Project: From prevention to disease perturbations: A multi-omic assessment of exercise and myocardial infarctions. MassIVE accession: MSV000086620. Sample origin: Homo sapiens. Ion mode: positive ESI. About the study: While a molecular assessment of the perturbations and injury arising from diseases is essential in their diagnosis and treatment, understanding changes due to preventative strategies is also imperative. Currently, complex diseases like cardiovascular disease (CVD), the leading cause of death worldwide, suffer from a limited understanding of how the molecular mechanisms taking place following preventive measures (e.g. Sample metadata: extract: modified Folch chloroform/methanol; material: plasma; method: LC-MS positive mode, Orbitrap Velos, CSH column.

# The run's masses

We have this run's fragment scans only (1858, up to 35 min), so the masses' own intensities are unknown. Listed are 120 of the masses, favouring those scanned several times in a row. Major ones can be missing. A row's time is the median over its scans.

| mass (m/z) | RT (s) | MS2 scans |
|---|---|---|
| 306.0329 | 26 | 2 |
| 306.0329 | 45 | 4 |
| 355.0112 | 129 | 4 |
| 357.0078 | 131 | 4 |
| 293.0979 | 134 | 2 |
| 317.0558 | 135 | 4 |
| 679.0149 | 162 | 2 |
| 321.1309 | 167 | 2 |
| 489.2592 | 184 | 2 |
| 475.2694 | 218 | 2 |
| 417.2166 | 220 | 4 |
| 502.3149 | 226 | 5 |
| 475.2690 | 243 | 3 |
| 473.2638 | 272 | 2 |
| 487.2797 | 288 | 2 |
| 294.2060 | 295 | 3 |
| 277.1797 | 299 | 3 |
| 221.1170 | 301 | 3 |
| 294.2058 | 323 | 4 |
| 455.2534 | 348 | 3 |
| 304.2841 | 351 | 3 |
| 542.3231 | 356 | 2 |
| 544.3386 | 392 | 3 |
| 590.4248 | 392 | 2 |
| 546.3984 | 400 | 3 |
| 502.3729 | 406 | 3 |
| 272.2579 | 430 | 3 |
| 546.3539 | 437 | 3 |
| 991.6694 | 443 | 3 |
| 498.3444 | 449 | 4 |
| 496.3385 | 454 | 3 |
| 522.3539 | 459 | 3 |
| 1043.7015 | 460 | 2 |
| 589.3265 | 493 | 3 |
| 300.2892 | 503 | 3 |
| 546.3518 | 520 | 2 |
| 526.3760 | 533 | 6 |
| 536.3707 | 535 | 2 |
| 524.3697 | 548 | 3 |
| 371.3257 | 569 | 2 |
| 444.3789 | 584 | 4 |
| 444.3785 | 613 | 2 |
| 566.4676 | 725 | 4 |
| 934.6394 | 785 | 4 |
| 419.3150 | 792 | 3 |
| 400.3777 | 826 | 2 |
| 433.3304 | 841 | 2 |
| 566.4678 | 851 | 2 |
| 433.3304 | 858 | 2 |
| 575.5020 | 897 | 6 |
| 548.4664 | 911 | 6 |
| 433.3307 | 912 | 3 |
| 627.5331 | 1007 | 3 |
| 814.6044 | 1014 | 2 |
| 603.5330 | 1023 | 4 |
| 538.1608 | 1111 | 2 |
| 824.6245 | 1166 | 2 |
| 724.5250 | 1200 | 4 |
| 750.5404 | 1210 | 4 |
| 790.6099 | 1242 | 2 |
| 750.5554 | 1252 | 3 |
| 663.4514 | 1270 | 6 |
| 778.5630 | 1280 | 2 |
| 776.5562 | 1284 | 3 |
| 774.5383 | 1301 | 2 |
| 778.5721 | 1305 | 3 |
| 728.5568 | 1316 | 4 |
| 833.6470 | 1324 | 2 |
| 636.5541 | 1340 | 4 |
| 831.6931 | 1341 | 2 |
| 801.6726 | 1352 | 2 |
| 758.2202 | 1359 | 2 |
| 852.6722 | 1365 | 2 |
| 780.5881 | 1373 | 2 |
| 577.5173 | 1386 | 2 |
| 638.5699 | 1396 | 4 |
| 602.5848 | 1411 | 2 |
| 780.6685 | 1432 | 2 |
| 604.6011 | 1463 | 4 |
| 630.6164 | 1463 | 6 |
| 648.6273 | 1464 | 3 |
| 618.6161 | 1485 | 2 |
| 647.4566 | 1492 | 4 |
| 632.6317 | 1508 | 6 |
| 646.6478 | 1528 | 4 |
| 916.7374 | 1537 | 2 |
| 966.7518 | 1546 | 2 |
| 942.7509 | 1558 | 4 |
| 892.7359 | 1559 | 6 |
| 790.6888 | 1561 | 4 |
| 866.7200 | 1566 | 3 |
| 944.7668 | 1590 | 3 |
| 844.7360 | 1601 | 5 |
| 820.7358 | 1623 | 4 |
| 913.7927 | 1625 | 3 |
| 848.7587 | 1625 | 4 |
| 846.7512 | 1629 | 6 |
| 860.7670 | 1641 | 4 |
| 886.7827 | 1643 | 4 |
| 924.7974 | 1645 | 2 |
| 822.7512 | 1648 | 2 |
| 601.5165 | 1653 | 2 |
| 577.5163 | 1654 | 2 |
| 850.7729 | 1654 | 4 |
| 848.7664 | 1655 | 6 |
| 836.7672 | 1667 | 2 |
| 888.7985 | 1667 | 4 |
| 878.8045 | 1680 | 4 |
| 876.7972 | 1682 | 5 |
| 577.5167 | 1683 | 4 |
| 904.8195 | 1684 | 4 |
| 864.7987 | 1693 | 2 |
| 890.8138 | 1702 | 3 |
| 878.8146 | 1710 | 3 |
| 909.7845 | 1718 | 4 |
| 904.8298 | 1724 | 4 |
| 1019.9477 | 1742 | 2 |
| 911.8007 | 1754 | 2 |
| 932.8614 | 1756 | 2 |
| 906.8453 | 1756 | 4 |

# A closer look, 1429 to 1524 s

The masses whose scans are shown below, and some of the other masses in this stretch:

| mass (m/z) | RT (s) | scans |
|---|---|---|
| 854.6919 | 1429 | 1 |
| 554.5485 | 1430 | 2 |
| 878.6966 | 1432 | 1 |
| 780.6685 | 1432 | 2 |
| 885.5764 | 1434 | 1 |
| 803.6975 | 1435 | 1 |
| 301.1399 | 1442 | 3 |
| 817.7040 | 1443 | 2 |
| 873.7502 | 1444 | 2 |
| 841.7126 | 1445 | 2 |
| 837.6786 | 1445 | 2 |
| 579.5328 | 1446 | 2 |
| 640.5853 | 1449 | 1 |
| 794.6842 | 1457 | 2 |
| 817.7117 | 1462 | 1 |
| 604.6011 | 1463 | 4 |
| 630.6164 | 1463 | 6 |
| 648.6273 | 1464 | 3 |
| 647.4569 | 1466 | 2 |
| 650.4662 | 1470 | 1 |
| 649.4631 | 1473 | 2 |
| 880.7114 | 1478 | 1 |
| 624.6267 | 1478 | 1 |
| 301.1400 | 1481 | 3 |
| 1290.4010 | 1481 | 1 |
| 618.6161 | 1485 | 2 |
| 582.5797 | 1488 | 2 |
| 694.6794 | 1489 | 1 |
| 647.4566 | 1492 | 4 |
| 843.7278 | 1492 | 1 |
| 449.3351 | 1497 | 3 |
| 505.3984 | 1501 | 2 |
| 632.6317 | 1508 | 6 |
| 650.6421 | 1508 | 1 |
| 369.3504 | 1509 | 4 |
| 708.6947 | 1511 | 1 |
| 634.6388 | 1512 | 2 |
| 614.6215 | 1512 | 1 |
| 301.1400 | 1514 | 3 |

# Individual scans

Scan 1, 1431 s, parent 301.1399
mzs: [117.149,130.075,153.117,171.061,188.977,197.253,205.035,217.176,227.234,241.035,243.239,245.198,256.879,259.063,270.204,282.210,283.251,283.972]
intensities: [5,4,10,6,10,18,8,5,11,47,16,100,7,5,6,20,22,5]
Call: Ion formula probably C16H22NaO4+. A better scan would help confirm this.

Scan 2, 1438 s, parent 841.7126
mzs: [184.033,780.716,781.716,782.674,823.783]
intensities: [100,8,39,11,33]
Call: Ion formula probably C49H98N2O6P+. A better scan would help confirm this. Some main peaks are unassigned, so the spectrum may be mixed.

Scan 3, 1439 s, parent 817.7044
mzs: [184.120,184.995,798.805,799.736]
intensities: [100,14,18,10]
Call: Ion formula probably C47H96N2O6P+. What was isolated is the M+2 isotope of that ion. (p = 0.69)

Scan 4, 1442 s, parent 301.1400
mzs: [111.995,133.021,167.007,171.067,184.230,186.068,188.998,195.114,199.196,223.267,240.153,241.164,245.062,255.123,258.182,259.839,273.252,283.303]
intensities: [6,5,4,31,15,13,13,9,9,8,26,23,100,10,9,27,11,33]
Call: Ion formula probably C16H22NaO4+. A better scan would help confirm this.

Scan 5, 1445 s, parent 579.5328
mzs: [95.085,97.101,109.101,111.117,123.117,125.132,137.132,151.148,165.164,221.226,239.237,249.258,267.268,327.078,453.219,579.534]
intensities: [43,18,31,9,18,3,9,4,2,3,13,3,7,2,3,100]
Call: Ion formula probably C37H71O4+.
Fragment ions:
- 95.085 = C7H11+
- 97.101 = C7H13+
- 109.101 = C8H13+
- 111.117 = C8H15+
- 123.117 = C9H15+
- 125.132 = C9H17+
- 137.132 = C10H17+
- 151.148 = C11H19+
- 165.164 = C12H21+
- 221.226 = C16H29+
- 239.237 = C16H31O+
- 249.258 = C18H33+
- 267.268 = C18H35O+
- 579.534 = C37H71O4+ precursor

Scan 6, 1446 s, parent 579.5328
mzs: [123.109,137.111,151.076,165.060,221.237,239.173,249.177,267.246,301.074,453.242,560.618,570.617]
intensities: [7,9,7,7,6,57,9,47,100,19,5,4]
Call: Ion formula C37H71O4+; adduct and structure open. A better scan would help confirm this. Some main peaks are unassigned, so the spectrum may be mixed.

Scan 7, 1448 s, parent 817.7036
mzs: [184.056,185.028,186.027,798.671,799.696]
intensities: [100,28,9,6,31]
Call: Ion formula probably C47H96N2O6P+. What was isolated is the M+2 isotope of that ion.

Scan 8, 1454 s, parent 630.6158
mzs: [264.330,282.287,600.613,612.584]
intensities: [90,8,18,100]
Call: Ion formula C42H80NO2+; adduct and structure open. A better scan would help confirm this.

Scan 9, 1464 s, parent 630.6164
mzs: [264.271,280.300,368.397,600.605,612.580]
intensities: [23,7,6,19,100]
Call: C42H80NO2+; most likely C42H81NO3 as [M+H-H2O]+. No structure assigned. A better scan would help confirm this. (p = 0.75).
Fragment ions:
- 280.300 = C19H38N+
- 600.605 = C41H78NO+ loss of CH2O
- 612.580 = C42H76O2+•

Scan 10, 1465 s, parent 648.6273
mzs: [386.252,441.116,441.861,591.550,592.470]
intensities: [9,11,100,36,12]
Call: Elutes with scan 9, and the two masses fit one molecule, C42H81NO3, as [M+H-H2O]+ there and [M+H]+ here. The ion is then C42H82NO3+.

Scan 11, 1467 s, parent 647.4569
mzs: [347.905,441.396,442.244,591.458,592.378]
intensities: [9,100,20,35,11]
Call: Ion formula C42H64O3P+; adduct and structure open. A better scan would help confirm this. Some main peaks are unassigned, so the spectrum may be mixed.

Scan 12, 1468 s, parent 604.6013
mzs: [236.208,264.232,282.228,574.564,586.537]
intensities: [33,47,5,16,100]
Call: Ion formula C40H78NO2+; adduct and structure open. A better scan would help confirm this. Some main peaks are unassigned, so the spectrum may be mixed.

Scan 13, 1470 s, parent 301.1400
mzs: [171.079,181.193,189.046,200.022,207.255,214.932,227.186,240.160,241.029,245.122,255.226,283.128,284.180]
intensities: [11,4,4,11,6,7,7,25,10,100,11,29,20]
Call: Ion formula probably C16H22NaO4+. A better scan would help confirm this.

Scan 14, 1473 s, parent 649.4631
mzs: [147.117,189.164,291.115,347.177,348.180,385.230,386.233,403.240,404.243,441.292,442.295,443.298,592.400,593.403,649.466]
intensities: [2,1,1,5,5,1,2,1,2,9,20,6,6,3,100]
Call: Ion formula probably C42H64O3P+. What was isolated is the M+2 isotope of that ion.

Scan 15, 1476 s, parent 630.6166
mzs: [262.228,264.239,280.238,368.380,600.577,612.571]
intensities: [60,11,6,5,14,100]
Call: Ion formula C42H80NO2+; adduct and structure open. A better scan would help confirm this. Some main peaks are unassigned, so the spectrum may be mixed.

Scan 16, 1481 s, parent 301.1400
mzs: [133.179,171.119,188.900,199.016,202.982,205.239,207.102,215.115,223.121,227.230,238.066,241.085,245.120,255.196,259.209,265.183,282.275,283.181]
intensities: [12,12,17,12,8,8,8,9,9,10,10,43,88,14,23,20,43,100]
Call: Ion formula probably C16H22NaO4+. A better scan would help confirm this.

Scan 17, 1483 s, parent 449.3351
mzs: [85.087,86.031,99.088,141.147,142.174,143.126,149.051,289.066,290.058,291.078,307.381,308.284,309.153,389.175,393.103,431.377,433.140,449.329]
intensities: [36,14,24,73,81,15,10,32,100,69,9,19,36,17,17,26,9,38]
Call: Ion formula probably C26H45N2O4+. A better scan would help confirm this. Some main peaks are unassigned, so the spectrum may be mixed.

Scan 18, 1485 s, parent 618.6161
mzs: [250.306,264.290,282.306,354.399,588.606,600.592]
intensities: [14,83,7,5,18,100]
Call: Ion formula C41H80NO2+; adduct and structure open. A better scan would help confirm this. Some main peaks are unassigned, so the spectrum may be mixed.

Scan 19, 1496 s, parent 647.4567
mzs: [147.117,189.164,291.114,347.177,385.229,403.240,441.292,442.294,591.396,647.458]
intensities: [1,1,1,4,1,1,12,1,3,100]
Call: Tentatively Irgafos 168, CC(C)(C)c1ccc(OP(Oc2ccc(C(C)(C)C)cc2C(C)(C)C)Oc2ccc(C(C)(C)C)cc2C(C)(C)C)c(C(C)(C)C)c1 (C42H63O3P, [M+H]+). (p = 0.61). Class: Benzene and substituted derivatives.
Possible structures for C42H63O3P [M+H]+ (probability):
- Irgafos 168, CC(C)(C)c1ccc(OP(Oc2ccc(C(C)(C)C)cc2C(C)(C)C)Oc2ccc(C(C)(C)C)cc2C(C)(C)C)c(C(C)(C)C)c1: 0.61
- tris(3,5-ditert-butylphenyl) phosphite, CC(C)(C)c1cc(OP(Oc2cc(C(C)(C)C)cc(C(C)(C)C)c2)Oc2cc(C(C)(C)C)cc(C(C)(C)C)c2)cc(C(C)(C)C)c1: 0.07
- something else: 0.32
Fragment ions:
- 147.117 = C11H15+
- 189.164 = C14H21+
- 291.114 = C16H20O3P+
- 347.177 = C20H28O3P+
- 403.240 = C24H36O3P+
- 591.396 = C38H56O3P+ loss of C4H8
- 647.458 = C42H64O3P+ precursor

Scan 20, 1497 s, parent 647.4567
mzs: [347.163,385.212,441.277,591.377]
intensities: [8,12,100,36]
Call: Ion formula C42H64O3P+; adduct and structure open. A better scan would help confirm this.

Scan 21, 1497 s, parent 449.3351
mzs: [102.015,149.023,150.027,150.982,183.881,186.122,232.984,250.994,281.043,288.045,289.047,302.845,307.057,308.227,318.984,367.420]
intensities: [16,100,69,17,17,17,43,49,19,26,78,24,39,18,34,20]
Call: Ion formula probably C26H45N2O4+. A better scan would help confirm this.

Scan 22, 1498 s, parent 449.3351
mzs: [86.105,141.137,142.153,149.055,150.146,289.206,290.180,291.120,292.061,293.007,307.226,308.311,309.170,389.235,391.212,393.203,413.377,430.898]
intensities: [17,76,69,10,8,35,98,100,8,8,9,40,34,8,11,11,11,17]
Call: Ion formula probably C26H45N2O4+. A better scan would help confirm this. Some main peaks are unassigned, so the spectrum may be mixed.

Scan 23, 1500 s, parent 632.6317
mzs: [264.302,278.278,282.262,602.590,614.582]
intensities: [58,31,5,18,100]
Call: Ion formula probably C42H82NO2+. A better scan would help confirm this. Some main peaks are unassigned, so the spectrum may be mixed.

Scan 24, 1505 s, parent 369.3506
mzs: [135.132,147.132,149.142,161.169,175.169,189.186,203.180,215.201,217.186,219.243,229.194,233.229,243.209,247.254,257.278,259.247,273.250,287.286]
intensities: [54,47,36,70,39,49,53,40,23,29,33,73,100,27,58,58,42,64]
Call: Ion formula probably C27H45+. A better scan would help confirm this. Some main peaks are unassigned, so the spectrum may be mixed.

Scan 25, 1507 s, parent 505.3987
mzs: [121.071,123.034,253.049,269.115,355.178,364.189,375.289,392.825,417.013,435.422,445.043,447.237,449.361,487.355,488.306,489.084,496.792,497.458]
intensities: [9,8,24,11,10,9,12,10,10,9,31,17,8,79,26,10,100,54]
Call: Ion formula probably C30H53N2O4+. A better scan would help confirm this. Some main peaks are unassigned, so the spectrum may be mixed.

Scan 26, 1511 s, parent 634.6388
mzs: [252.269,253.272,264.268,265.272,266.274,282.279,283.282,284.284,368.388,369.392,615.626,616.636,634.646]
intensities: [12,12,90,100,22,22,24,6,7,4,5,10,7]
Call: Likely inorganic or metal-containing ion. A better scan would help confirm this. (p = 0.78)

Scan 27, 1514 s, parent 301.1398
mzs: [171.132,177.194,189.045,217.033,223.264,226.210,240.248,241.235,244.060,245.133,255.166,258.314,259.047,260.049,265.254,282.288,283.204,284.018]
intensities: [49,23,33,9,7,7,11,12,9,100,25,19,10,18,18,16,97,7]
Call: Ion formula C16H22NaO4+; adduct and structure open. This ion alone may not settle the call.

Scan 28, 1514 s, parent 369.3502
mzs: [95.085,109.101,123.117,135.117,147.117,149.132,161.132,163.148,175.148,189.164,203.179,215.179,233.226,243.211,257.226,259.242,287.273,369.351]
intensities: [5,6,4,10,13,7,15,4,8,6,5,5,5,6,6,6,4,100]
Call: Ion formula C27H45+; adduct and structure open. (p = 1.00). Class: Steroids and steroid derivatives.
Fragment ions:
- 95.085 = C7H11+
- 109.101 = C8H13+
- 123.117 = C9H15+
- 135.117 = C10H15+
- 147.117 = C11H15+
- 149.132 = C11H17+
- 161.132 = C12H17+
- 163.148 = C12H19+
- 175.148 = C13H19+ loss of C14H26
- 189.164 = C14H21+ loss of C13H24
- 203.179 = C15H23+ loss of C12H22
- 215.179 = C16H23+ loss of C11H22
- 233.226 = C17H29+ loss of C10H16
- 243.211 = C18H27+ loss of C9H18
- 257.226 = C19H29+ loss of C8H16
- 259.242 = C19H31+ loss of C8H14
- 287.273 = C21H35+ loss of C6H10
- 369.351 = C27H45+ precursor

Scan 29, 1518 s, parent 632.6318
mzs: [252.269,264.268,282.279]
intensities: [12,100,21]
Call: Lipid: Cer 18:1;O2/24:0 (C42H83NO3, [M+H-H2O]+).
Fragment ions:
- 252.269 = C17H34N+
- 264.268 = C18H34N+
- 282.279 = C18H36NO+

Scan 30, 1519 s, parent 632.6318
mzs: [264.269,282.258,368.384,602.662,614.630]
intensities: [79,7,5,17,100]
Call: ceramide; Cer 18:1;O2/24:0; C42H83NO3; [M+H-H2O]+.
Fragment ions:
- 264.269 = C18H34N+

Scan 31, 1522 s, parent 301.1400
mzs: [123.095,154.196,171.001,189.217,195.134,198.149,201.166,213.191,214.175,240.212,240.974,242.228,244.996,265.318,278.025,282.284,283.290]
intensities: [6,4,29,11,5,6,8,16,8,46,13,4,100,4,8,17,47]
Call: Ion formula C16H22NaO4+; adduct and structure open. This ion alone may not settle the call.

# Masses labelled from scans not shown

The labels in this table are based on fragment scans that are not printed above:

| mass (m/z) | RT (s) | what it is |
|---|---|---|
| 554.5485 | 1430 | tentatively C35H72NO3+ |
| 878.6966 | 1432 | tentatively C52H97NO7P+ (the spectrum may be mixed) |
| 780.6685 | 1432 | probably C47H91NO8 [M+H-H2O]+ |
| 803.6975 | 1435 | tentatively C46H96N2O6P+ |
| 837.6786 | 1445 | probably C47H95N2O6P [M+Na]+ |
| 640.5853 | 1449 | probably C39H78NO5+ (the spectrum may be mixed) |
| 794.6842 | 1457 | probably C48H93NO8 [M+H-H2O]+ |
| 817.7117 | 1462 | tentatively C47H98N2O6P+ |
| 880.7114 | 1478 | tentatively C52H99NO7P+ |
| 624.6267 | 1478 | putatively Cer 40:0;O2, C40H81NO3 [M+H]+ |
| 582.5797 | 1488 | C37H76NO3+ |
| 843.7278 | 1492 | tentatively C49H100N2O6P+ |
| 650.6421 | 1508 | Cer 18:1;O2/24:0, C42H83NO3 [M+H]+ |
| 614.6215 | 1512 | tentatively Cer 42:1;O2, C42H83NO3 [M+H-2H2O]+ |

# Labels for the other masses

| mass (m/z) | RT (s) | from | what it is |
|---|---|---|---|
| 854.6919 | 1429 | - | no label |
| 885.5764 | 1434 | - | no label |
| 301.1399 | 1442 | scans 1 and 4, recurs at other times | tentatively C16H22NaO4+ (perhaps background, or a peak's tail) |
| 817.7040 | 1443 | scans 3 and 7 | perhaps an isotope peak of C47H96N2O6P+ |
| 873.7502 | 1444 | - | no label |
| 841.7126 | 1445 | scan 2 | tentatively C49H98N2O6P+ (the spectrum may be mixed) |
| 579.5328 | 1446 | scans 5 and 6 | tentatively C37H71O4+ |
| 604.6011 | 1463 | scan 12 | probably C40H78NO2+ (the spectrum may be mixed) |
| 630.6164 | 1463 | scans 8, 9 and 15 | probably C42H81NO3 [M+H-H2O]+ |
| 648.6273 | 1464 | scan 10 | probably C42H82NO3+ (the spectrum may be mixed) |
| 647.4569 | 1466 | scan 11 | probably C42H64O3P+ (the spectrum may be mixed) |
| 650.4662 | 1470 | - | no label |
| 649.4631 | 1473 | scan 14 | perhaps an isotope peak of C42H64O3P+ |
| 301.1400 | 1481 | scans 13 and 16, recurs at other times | tentatively C16H22NaO4+ (perhaps background, or a peak's tail) |
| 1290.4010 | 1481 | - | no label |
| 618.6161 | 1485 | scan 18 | probably C41H80NO2+ (the spectrum may be mixed) |
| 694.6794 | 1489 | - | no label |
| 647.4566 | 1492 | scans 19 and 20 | tentatively Irgafos 168, C42H63O3P [M+H]+, usually a lab contaminant |
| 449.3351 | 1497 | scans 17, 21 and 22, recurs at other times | tentatively C26H45N2O4+ (the spectrum may be mixed) (perhaps background, or a peak's tail) |
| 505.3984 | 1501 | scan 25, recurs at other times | tentatively C30H53N2O4+ (the spectrum may be mixed) (perhaps background, or a peak's tail) |
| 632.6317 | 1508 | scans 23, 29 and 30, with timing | probably [M+H-H2O]+ of the molecule that gives 650.6421 (Cer 18:1;O2/24:0) |
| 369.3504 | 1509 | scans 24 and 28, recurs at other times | tentatively C27H45+ (the spectrum may be mixed) (perhaps background, or a peak's tail) |
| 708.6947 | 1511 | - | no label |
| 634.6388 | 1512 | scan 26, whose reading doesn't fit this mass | no label |
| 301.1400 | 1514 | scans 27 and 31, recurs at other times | probably C16H22NaO4+ (perhaps background, or a peak's tail) |

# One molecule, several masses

- At 1508 s, 2 masses probably come from one molecule, Cer 18:1;O2/24:0 (C42H83NO3): 650.6421 [M+H]+ and 632.6317 [M+H-H2O]+.